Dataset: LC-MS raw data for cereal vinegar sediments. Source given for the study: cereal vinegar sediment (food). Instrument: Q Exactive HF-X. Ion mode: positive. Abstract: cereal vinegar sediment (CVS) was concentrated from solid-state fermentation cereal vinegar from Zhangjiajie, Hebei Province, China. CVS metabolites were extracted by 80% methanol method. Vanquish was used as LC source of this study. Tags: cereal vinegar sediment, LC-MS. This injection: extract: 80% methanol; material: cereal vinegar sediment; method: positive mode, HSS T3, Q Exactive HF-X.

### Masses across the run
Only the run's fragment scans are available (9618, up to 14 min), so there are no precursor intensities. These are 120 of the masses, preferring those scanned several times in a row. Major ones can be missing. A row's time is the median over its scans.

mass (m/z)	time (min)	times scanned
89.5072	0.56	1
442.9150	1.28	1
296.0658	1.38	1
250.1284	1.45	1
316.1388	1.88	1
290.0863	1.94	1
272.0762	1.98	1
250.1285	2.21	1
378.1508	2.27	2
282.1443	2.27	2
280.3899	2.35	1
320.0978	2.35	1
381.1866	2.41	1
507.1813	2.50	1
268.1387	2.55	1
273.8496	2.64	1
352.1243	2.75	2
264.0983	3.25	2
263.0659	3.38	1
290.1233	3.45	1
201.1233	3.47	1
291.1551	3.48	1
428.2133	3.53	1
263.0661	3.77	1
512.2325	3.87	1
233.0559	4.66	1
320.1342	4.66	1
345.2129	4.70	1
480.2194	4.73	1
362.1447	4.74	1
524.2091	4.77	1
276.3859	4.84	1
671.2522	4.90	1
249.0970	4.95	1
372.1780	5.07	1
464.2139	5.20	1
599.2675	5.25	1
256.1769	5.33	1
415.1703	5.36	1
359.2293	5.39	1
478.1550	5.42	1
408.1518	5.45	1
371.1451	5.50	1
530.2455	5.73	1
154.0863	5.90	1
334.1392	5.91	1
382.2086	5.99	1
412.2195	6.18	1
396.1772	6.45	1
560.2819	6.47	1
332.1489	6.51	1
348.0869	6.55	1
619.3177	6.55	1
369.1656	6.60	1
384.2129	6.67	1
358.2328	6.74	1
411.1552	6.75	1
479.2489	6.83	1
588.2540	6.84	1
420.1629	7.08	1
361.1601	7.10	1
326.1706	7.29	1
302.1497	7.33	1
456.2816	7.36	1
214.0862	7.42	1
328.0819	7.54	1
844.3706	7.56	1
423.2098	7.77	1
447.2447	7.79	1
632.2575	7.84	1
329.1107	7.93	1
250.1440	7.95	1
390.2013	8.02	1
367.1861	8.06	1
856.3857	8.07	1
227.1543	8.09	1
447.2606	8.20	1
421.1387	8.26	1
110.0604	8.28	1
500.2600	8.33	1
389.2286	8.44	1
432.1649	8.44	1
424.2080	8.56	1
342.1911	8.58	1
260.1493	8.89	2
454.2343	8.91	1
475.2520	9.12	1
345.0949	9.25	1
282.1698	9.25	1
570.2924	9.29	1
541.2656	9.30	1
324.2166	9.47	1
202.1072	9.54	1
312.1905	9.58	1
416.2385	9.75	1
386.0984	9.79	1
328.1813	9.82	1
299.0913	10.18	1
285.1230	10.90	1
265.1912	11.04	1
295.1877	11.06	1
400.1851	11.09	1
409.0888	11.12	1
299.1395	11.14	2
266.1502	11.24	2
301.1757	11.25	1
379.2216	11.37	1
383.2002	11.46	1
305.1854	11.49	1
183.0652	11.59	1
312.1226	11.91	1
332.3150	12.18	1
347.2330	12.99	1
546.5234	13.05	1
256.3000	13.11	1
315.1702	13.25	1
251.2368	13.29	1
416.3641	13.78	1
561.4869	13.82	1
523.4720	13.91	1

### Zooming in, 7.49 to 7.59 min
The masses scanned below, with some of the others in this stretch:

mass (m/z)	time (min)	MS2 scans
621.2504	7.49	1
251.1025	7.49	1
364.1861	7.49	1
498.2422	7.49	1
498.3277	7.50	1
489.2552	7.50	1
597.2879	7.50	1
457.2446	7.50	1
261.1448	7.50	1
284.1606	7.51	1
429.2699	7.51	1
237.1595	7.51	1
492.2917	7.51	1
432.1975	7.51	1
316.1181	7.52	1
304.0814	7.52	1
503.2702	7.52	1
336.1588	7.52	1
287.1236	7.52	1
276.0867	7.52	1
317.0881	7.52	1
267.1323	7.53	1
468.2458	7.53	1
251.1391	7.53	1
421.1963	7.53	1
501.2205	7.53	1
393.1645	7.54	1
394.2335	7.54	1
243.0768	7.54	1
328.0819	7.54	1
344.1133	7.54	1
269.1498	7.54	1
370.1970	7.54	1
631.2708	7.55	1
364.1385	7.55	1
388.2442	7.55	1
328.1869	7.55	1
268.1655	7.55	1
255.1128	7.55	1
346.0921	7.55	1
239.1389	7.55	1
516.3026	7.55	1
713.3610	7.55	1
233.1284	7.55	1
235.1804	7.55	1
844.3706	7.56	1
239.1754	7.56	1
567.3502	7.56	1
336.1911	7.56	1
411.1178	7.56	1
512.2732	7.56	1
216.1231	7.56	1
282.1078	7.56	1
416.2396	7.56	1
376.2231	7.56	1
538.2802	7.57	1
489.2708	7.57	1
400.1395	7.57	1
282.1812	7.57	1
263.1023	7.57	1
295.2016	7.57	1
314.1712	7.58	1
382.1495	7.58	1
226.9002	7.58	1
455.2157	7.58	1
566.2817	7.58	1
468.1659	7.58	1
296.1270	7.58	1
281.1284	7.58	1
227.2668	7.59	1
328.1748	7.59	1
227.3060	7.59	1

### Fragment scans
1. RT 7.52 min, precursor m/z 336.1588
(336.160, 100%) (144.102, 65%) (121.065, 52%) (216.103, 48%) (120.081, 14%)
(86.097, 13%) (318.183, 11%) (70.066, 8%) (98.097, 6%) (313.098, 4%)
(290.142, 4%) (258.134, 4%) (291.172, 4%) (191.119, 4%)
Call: Tentative composition C21H22NO3+.
Annotated peaks: 70.066: C4H8N+; 86.097: C5H12N+; 98.097: C6H12N+; 120.081: C8H10N+; 121.065: C8H9O+; 144.102: C7H14NO2+; 216.103: C13H14NO2+; 336.160: C21H22NO3+ precursor

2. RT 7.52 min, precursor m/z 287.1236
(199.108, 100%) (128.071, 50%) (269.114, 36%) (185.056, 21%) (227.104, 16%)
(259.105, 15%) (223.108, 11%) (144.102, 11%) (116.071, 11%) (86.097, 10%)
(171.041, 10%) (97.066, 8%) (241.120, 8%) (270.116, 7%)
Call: Likely formula C12H18N2O6 ([M+H]+, ion C12H19N2O6+).
Annotated peaks: 86.097: C5H12N+; 97.066: C6H9O+; 116.071: C5H10NO2+; 128.071: C6H10NO2+; 144.102: C7H14NO2+; 171.041: C6H7N2O4+; 185.056: C7H9N2O4+; 199.108: C9H15N2O3+ (C3H4O3 lost); 223.108: C11H15N2O3+ (CH2O2 + H2O lost); 227.104: C10H15N2O4+ (C2H4O2 lost); 241.120: C11H17N2O4+ (CH2O2 lost); 259.105: C11H17NO6+•; 269.114: C12H17N2O5+ (H2O lost)

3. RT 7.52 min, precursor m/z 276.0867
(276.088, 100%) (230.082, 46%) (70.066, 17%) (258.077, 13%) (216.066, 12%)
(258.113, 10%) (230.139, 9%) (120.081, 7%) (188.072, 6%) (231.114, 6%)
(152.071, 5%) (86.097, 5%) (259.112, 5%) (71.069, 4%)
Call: Composition C14H14NO5+; not identified further.
Annotated peaks: 70.066: C4H8N+; 120.081: C8H10N+; 152.071: C8H10NO2+; 188.072: C11H10NO2+ (C3H4O3 lost); 216.066: C12H10NO3+ (C2H4O2 lost); 230.082: C13H12NO3+ (CH2O2 lost); 258.077: C14H12NO4+ (H2O lost); 276.088: C14H14NO5+ precursor

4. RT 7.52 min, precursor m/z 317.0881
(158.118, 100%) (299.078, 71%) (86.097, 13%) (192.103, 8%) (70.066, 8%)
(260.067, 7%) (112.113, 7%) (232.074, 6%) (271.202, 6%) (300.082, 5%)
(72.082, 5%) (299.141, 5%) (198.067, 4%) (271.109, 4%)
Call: Precursor loses H2O to 299.078. Fragments with one fitting formula: 112.113 C7H14N+, 86.097 C5H12N+, 70.066 C4H8N+. Formula: undetermined. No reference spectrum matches.

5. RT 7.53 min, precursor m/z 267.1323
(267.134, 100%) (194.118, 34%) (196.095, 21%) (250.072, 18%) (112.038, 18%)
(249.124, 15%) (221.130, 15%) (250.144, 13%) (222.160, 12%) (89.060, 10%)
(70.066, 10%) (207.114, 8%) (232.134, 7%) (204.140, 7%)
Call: Precursor loses H2O to 249.124. Fragments with one fitting formula: 89.060 C4H9O2+, 70.066 C4H8N+. Formula: undetermined. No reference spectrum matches.

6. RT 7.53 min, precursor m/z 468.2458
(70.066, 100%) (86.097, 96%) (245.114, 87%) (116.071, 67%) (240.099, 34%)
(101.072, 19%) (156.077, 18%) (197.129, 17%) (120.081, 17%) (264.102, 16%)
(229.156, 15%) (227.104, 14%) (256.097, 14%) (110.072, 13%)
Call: Likely formula C21H33N5O7 ([M+H]+, ion C21H34N5O7+). A better scan would help confirm this.
Chance of each structure for C21H33N5O7 [M+H]+: CC(C)CC(NC(=O)C1CCCN1C(=O)C(CCC(N)=O)NC(=O)C1CCC(=O)N1)C(=O)O, p=16%; CCC(C)C(NC(=O)C1CCCN1C(=O)C(CCC(N)=O)NC(=O)C1CCC(=O)N1)C(=O)O (in silico), p=5%; something else, p=79%
Annotated peaks: 70.066: C4H8N+; 86.097: C5H12N+; 101.072: C4H9N2O+; 110.072: C5H8N3+; 116.071: C5H10NO2+; 120.081: C8H10N+; 156.077: C6H10N3O2+; 197.129: C10H17N2O2+; 227.104: C10H15N2O4+; 229.156: C11H21N2O3+; 240.099: C10H14N3O4+; 245.114: C10H17N2O5+; 256.097: C13H12N4O2+•

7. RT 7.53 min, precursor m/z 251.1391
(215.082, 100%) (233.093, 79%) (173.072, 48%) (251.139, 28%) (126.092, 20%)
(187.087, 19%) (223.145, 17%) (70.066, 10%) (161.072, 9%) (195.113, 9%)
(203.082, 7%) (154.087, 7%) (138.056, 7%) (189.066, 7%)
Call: Tentative composition C13H19N2O3+. May be an in-source fragment.

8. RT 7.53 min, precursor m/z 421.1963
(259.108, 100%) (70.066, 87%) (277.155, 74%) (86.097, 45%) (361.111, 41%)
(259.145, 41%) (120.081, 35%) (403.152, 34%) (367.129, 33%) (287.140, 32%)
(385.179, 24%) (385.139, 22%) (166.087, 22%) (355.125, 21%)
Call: Tentative composition C19H30N2NaO7+. This ion alone may not settle the call.
Annotated peaks: 70.066: C4H8N+; 86.097: C5H12N+; 120.081: C8H10N+; 166.087: C9H12NO2+; 259.145: C15H19N2O2+; 277.155: C15H21N2O3+; 287.140: C16H19N2O3+

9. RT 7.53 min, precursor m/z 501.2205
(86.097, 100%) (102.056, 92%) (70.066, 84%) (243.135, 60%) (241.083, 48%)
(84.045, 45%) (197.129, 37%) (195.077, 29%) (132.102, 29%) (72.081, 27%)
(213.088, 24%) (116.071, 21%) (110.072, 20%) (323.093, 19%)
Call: Likely formula C21H32N4O10 ([M+H]+, ion C21H33N4O10+).
Annotated peaks: 70.066: C4H8N+; 72.081: C4H10N+; 84.045: C4H6NO+; 86.097: C5H12N+; 102.056: C4H8NO2+; 110.072: C5H8N3+; 116.071: C5H10NO2+; 132.102: C6H14NO2+; 195.077: C9H11N2O3+; 197.129: C10H17N2O2+; 213.088: C9H13N2O4+; 241.083: C10H13N2O5+; 243.135: C11H19N2O4+; 323.093: C19H15O5+

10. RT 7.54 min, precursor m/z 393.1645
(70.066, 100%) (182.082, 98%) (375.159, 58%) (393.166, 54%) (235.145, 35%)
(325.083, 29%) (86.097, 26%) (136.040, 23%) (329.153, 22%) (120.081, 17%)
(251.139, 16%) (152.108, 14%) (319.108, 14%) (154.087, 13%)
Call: Fragments with one fitting formula: 154.087 C8H12NO2+, 152.108 C9H14NO+, 120.081 C8H10N+, 86.097 C5H12N+, 70.066 C4H8N+. Formula: undetermined. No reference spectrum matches.

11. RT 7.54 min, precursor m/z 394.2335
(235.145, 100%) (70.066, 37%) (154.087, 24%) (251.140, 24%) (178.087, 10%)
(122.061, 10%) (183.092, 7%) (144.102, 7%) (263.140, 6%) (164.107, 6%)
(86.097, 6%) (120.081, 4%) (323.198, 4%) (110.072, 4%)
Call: Likely formula C20H31N3O5 ([M+H]+, ion C20H32N3O5+).
Annotated peaks: 70.066: C4H8N+; 86.097: C5H12N+; 120.081: C8H10N+; 122.061: C7H8NO+; 144.102: C7H14NO2+; 154.087: C8H12NO2+; 164.107: C10H14NO+; 178.087: C10H12NO2+; 183.092: C12H11N2+; 235.145: C13H19N2O2+; 251.140: C13H19N2O3+; 263.140: C14H19N2O3+; 323.198: C17H27N2O4+ (C3H5NO lost)

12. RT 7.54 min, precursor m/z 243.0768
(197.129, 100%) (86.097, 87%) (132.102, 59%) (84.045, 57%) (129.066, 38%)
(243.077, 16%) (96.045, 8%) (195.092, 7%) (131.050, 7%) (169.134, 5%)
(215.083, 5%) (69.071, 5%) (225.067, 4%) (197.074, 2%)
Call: Fragments with one fitting formula: 96.045 C5H6NO+, 84.045 C4H6NO+. Formula: undetermined. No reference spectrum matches.

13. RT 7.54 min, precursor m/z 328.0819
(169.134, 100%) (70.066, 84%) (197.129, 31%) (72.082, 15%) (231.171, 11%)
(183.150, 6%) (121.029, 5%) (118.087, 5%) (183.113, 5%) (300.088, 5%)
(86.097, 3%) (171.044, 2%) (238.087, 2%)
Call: Fragments with one fitting formula: 118.087 C5H12NO2+, 72.082 C4H10N+, 70.066 C4H8N+. Formula: undetermined. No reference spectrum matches.

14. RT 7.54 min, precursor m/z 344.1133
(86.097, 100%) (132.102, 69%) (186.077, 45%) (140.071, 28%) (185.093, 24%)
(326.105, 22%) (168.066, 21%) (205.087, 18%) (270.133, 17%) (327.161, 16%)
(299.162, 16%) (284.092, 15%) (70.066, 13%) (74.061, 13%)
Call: Formula only (level 4): C18H17NO6, [M+H]+.
Annotated peaks: 70.066: C4H8N+; 74.061: C3H8NO+; 140.071: C7H10NO2+; 168.066: C8H10NO3+; 186.077: C8H12NO4+; 205.087: C12H13O3+; 284.092: C16H14NO4+ (C2H4O2 lost); 326.105: C18H16NO5+ (H2O lost)

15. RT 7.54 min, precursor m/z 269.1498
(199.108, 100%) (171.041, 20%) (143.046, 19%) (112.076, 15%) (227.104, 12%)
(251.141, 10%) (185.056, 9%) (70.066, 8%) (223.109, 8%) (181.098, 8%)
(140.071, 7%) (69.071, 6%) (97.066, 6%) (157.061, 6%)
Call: Composition C13H21N2O4+; not identified further.
Annotated peaks: 69.071: C5H9+; 70.066: C4H8N+; 97.066: C6H9O+; 112.076: C6H10NO+; 140.071: C7H10NO2+; 143.046: C5H7N2O3+; 157.061: C6H9N2O3+; 171.041: C6H7N2O4+ (C7H14 lost); 181.098: C9H13N2O2+ (C4H8O2 lost); 185.056: C7H9N2O4+ (C6H12 lost); 199.108: C9H15N2O3+ (C4H6O lost); 223.109: C11H15N2O3+ (C2H6O lost); 227.104: C10H15N2O4+ (C3H6 lost); 251.141: C13H19N2O3+ (H2O lost)

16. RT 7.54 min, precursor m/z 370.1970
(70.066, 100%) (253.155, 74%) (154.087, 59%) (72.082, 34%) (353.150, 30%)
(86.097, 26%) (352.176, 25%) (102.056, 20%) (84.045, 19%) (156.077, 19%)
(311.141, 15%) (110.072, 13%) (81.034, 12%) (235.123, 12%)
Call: Tentative composition C17H28N3O6+.
Annotated peaks: 70.066: C4H8N+; 72.082: C4H10N+; 81.034: C5H5O+; 84.045: C4H6NO+; 86.097: C5H12N+; 102.056: C4H8NO2+; 110.072: C5H8N3+; 154.087: C8H12NO2+; 156.077: C6H10N3O2+; 253.155: C13H21N2O3+

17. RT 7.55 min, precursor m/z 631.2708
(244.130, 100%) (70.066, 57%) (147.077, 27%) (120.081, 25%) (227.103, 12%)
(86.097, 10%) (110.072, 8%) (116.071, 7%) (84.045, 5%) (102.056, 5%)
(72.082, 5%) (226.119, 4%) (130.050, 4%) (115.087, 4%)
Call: Fragments with one fitting formula: 147.077 C5H11N2O3+, 120.081 C8H10N+, 116.071 C5H10NO2+, 110.072 C5H8N3+, 86.097 C5H12N+, 84.045 C4H6NO+, 70.066 C4H8N+. Formula: undetermined. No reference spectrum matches.

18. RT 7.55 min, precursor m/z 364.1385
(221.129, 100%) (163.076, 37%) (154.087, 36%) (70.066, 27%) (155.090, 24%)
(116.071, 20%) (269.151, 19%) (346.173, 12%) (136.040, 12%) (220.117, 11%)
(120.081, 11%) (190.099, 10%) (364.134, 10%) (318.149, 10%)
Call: Fragments with one fitting formula: 154.087 C8H12NO2+, 120.081 C8H10N+, 116.071 C5H10NO2+, 70.066 C4H8N+. Formula: undetermined. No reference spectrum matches.

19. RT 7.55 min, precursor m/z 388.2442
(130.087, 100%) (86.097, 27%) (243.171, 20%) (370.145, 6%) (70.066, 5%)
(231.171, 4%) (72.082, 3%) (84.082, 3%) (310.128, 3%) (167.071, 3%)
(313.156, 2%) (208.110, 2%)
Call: Likely formula C18H33N3O6 ([M+H]+, ion C18H34N3O6+). Class: Carboxylic acids and derivatives.
Annotated peaks: 70.066: C4H8N+; 86.097: C5H12N+; 130.087: C6H12NO2+; 243.171: C12H23N2O3+

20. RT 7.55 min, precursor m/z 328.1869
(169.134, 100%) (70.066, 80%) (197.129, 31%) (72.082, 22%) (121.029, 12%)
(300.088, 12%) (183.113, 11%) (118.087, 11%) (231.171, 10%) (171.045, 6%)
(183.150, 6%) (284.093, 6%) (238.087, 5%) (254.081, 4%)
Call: Likely formula C15H25N3O5 ([M+H]+, ion C15H26N3O5+).
Annotated peaks: 70.066: C4H8N+; 72.082: C4H10N+; 118.087: C5H12NO2+; 121.029: C7H5O2+; 169.134: C9H17N2O+; 171.045: C11H7O2+; 183.113: C9H15N2O2+; 183.150: C10H19N2O+; 197.129: C10H17N2O2+; 231.171: C11H23N2O3+ (C4H3NO2 lost)

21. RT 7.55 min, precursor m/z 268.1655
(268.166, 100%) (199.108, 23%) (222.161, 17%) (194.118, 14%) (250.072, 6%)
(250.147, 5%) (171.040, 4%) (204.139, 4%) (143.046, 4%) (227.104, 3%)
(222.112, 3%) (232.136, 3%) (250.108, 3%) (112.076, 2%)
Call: Likely formula C13H21N3O3 ([M+H]+, ion C13H22N3O3+).
Annotated peaks: 112.076: C6H10NO+; 143.046: C5H7N2O3+; 194.118: C11H16NO2+ (C2H6N2O lost); 199.108: C9H15N2O3+ (C4H7N lost); 222.161: C12H20N3O+ (CH2O2 lost); 268.166: C13H22N3O3+ precursor

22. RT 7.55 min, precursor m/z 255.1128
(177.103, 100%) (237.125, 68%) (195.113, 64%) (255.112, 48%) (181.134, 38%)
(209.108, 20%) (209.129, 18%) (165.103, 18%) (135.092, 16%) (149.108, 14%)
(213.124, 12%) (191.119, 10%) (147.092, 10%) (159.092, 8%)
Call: Composition C15H15N2O2+; not identified further. This ion alone may not settle the call.

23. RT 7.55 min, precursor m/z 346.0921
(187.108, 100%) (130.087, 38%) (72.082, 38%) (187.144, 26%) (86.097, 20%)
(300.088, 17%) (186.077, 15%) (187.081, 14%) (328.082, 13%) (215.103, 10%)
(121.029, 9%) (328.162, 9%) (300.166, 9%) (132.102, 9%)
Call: Precursor loses H2O to 328.082, CH2O2 to 300.088. Fragments with one fitting formula: 132.102 C6H14NO2+, 130.087 C6H12NO2+, 86.097 C5H12N+, 72.082 C4H10N+. Formula: undetermined. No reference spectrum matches.

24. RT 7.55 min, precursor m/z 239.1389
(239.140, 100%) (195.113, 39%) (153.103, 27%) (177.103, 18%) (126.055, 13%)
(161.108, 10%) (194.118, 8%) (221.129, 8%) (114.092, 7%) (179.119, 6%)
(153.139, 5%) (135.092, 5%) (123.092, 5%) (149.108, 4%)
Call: Composition C12H19N2O3+; not identified further.
Annotated peaks: 114.092: C6H12NO+; 123.092: C7H11N2+; 126.055: C6H8NO2+; 135.092: C8H11N2+; 149.108: C9H13N2+ (C3H6O3 lost); 153.103: C8H13N2O+ (C4H6O2 lost); 153.139: C9H17N2+ (C3H2O3 lost); 161.108: C10H13N2+ (C2H6O3 lost); 177.103: C10H13N2O+ (C2H6O2 lost); 179.119: C10H15N2O+ (C2H4O2 lost); 194.118: C11H16NO2+ (CH3NO lost); 195.113: C10H15N2O2+ (C2H4O lost); 221.129: C12H17N2O2+ (H2O lost); 239.140: C12H19N2O3+ precursor

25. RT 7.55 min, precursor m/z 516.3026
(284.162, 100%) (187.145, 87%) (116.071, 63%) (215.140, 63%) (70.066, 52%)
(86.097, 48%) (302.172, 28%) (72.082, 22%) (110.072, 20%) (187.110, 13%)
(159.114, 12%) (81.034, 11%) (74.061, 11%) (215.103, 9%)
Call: Likely formula C23H41N5O8 ([M+H]+, ion C23H42N5O8+).
Annotated peaks: 70.066: C4H8N+; 72.082: C4H10N+; 74.061: C3H8NO+; 81.034: C5H5O+; 86.097: C5H12N+; 110.072: C5H8N3+; 116.071: C5H10NO2+; 159.114: C7H15N2O2+; 187.145: C9H19N2O2+; 215.103: C9H15N2O4+; 215.140: C10H19N2O3+; 284.162: C13H22N3O4+; 302.172: C13H24N3O5+

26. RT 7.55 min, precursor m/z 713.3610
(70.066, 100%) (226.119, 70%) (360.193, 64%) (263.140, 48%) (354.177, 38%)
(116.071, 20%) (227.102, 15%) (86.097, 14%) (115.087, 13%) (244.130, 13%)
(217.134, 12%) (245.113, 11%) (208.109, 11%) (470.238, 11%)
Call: [M+H]+ of C34H48N8O9; a weak lead is NC(=O)CCC(NC(=O)C1CCCN1)C(=O)NC(CCC(N)=O)C(=O)N1CCCC1C(=O)NC(Cc1ccccc1)C(=O)N1CCCC1C(=O)O or something close to it. Class: Polypeptides.
Annotated peaks: 70.066: C4H8N+; 86.097: C5H12N+; 115.087: C5H11N2O+; 116.071: C5H10NO2+; 208.109: C10H14N3O2+; 217.134: C13H17N2O+; 226.119: C10H16N3O3+; 227.102: C8H13N5O3+•; 244.130: C10H18N3O4+; 245.113: C8H15N5O4+•; 263.140: C14H19N2O3+; 360.193: C19H26N3O4+; 470.238: C19H32N7O7+

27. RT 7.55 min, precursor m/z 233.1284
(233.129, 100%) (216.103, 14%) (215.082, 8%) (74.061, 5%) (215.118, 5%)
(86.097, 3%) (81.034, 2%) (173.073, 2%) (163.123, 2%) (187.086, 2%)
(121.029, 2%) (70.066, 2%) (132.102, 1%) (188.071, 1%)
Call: Composition C13H17N2O2+; not identified further.
Annotated peaks: 70.066: C4H8N+; 74.061: C3H8NO+; 81.034: C5H5O+; 86.097: C5H12N+; 121.029: C7H5O2+; 163.123: C10H15N2+ (C3H2O2 lost); 173.073: C10H9N2O+ (C3H8O lost); 188.071: C11H10NO2+ (C2H7N lost); 216.103: C13H14NO2+ (NH3 lost); 233.129: C13H17N2O2+ precursor

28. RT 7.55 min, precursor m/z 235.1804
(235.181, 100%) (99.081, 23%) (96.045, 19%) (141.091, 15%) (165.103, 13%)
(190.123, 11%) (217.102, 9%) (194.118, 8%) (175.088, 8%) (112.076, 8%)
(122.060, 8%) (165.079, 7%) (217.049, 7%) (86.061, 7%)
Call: Precursor loses C2H7N to 190.123. Fragments with one fitting formula: 165.103 C9H13N2O+, 122.060 C7H8NO+, 112.076 C6H10NO+, 99.081 C6H11O+, 96.045 C5H6NO+, 86.061 C4H8NO+. Formula: undetermined. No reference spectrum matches.

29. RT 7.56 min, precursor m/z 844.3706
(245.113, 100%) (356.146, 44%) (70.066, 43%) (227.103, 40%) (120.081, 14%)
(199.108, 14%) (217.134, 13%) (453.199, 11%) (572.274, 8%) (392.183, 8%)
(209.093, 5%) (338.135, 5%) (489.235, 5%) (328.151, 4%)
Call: Tentative composition C39H54N7O14+.
Annotated peaks: 70.066: C4H8N+; 120.081: C8H10N+; 199.108: C9H15N2O3+; 209.093: C10H13N2O3+; 217.134: C13H17N2O+; 227.103: C10H15N2O4+; 245.113: C8H15N5O4+•; 392.183: C19H26N3O6+

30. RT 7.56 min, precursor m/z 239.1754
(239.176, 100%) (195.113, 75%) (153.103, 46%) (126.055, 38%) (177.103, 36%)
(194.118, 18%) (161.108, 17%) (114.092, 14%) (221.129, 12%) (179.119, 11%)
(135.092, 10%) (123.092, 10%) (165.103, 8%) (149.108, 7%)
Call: Precursor loses C2H7N to 194.118. Candidate ion formulas, none certain: C13H23N2O2+ 0.60. Top candidate: [M+H]+ of C13H22N2O2. Under C13H23N2O2+: peaks explained: 195.113 C10H15N2O2+, 194.118 C11H16NO2+, 179.119 C10H15N2O+, 177.103 C10H13N2O+, 165.103 C9H13N2O+, 161.108 C10H13N2+, 153.103 C8H13N2O+, 149.108 C9H13N2+, 135.092 C8H11N2+, 126.055 C6H8NO2+, 123.092 C7H11N2+, 114.092 C6H12NO+. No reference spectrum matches.

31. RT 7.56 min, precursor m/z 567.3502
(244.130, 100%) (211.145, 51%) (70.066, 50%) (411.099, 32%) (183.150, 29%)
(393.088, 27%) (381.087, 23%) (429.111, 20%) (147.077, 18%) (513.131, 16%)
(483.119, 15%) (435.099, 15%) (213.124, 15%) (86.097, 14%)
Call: Likely formula C27H46N6O7 ([M+H]+, ion C27H47N6O7+). Class: Polypeptides.
Annotated peaks: 70.066: C4H8N+; 86.097: C5H12N+; 147.077: C5H11N2O3+; 183.150: C10H19N2O+; 211.145: C11H19N2O2+; 213.124: C10H17N2O3+; 244.130: C10H18N3O4+

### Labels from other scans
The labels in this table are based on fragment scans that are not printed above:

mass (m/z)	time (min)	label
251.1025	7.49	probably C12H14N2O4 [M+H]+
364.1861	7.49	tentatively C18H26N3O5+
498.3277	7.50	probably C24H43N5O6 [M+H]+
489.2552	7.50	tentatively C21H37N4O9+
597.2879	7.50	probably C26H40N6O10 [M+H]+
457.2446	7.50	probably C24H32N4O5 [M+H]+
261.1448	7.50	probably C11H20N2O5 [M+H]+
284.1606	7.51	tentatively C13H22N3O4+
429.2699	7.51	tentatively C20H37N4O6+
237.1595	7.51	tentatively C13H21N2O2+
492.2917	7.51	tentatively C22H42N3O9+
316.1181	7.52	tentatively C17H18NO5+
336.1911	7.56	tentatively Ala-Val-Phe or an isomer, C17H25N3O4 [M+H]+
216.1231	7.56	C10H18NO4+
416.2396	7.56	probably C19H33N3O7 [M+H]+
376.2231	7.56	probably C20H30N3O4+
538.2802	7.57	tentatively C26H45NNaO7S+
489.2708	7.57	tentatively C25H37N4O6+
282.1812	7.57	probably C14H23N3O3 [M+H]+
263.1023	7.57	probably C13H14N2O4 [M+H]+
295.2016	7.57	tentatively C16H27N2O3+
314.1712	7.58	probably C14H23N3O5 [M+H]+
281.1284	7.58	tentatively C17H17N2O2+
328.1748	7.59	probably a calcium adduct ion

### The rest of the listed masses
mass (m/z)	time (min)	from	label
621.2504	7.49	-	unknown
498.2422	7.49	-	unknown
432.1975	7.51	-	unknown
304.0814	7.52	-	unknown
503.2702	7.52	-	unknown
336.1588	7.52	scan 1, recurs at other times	tentatively C21H22NO3+ (perhaps background, or a peak's tail)
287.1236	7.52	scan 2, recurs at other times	probably C12H18N2O6 [M+H]+ (perhaps background, or a peak's tail)
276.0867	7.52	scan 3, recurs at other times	C14H14NO5+ (perhaps background, or a peak's tail)
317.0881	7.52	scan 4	unknown
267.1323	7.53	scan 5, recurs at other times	unknown (perhaps background, or a peak's tail)
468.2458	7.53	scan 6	probably C21H33N5O7 [M+H]+
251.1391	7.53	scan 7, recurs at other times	tentatively C13H19N2O3+ (perhaps background, or a peak's tail)
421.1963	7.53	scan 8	tentatively C19H30N2NaO7+
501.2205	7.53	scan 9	probably C21H32N4O10 [M+H]+
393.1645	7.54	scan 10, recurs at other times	unknown (perhaps background, or a peak's tail)
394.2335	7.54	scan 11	probably C20H31N3O5 [M+H]+
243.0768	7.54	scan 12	unknown
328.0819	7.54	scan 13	unknown
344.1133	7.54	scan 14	probably C18H17NO6 [M+H]+
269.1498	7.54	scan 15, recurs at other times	C13H21N2O4+ (perhaps background, or a peak's tail)
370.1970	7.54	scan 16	tentatively C17H28N3O6+
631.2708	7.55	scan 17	unknown
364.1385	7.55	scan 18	unknown
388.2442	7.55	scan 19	probably C18H33N3O6 [M+H]+
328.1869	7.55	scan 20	probably C15H25N3O5 [M+H]+
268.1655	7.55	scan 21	probably C13H21N3O3 [M+H]+
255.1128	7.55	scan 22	probably C15H15N2O2+
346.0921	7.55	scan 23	unknown
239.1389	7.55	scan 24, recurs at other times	C12H19N2O3+ (perhaps background, or a peak's tail)
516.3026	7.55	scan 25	probably C23H41N5O8 [M+H]+
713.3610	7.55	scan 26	tentatively NC(=O)CCC(NC(=O)C1CCCN1)C(=O)NC(CCC(N)=O)C(=O)N1CCCC1C(=O)NC(Cc1ccccc1)C(=O)N1CCCC1C(=O)O or an isomer, C34H48N8O9 [M+H]+
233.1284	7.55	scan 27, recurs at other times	C13H17N2O2+ (perhaps background, or a peak's tail)
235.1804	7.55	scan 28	unknown
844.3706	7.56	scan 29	tentatively C39H54N7O14+
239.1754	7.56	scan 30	unknown
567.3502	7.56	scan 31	probably C27H46N6O7 [M+H]+
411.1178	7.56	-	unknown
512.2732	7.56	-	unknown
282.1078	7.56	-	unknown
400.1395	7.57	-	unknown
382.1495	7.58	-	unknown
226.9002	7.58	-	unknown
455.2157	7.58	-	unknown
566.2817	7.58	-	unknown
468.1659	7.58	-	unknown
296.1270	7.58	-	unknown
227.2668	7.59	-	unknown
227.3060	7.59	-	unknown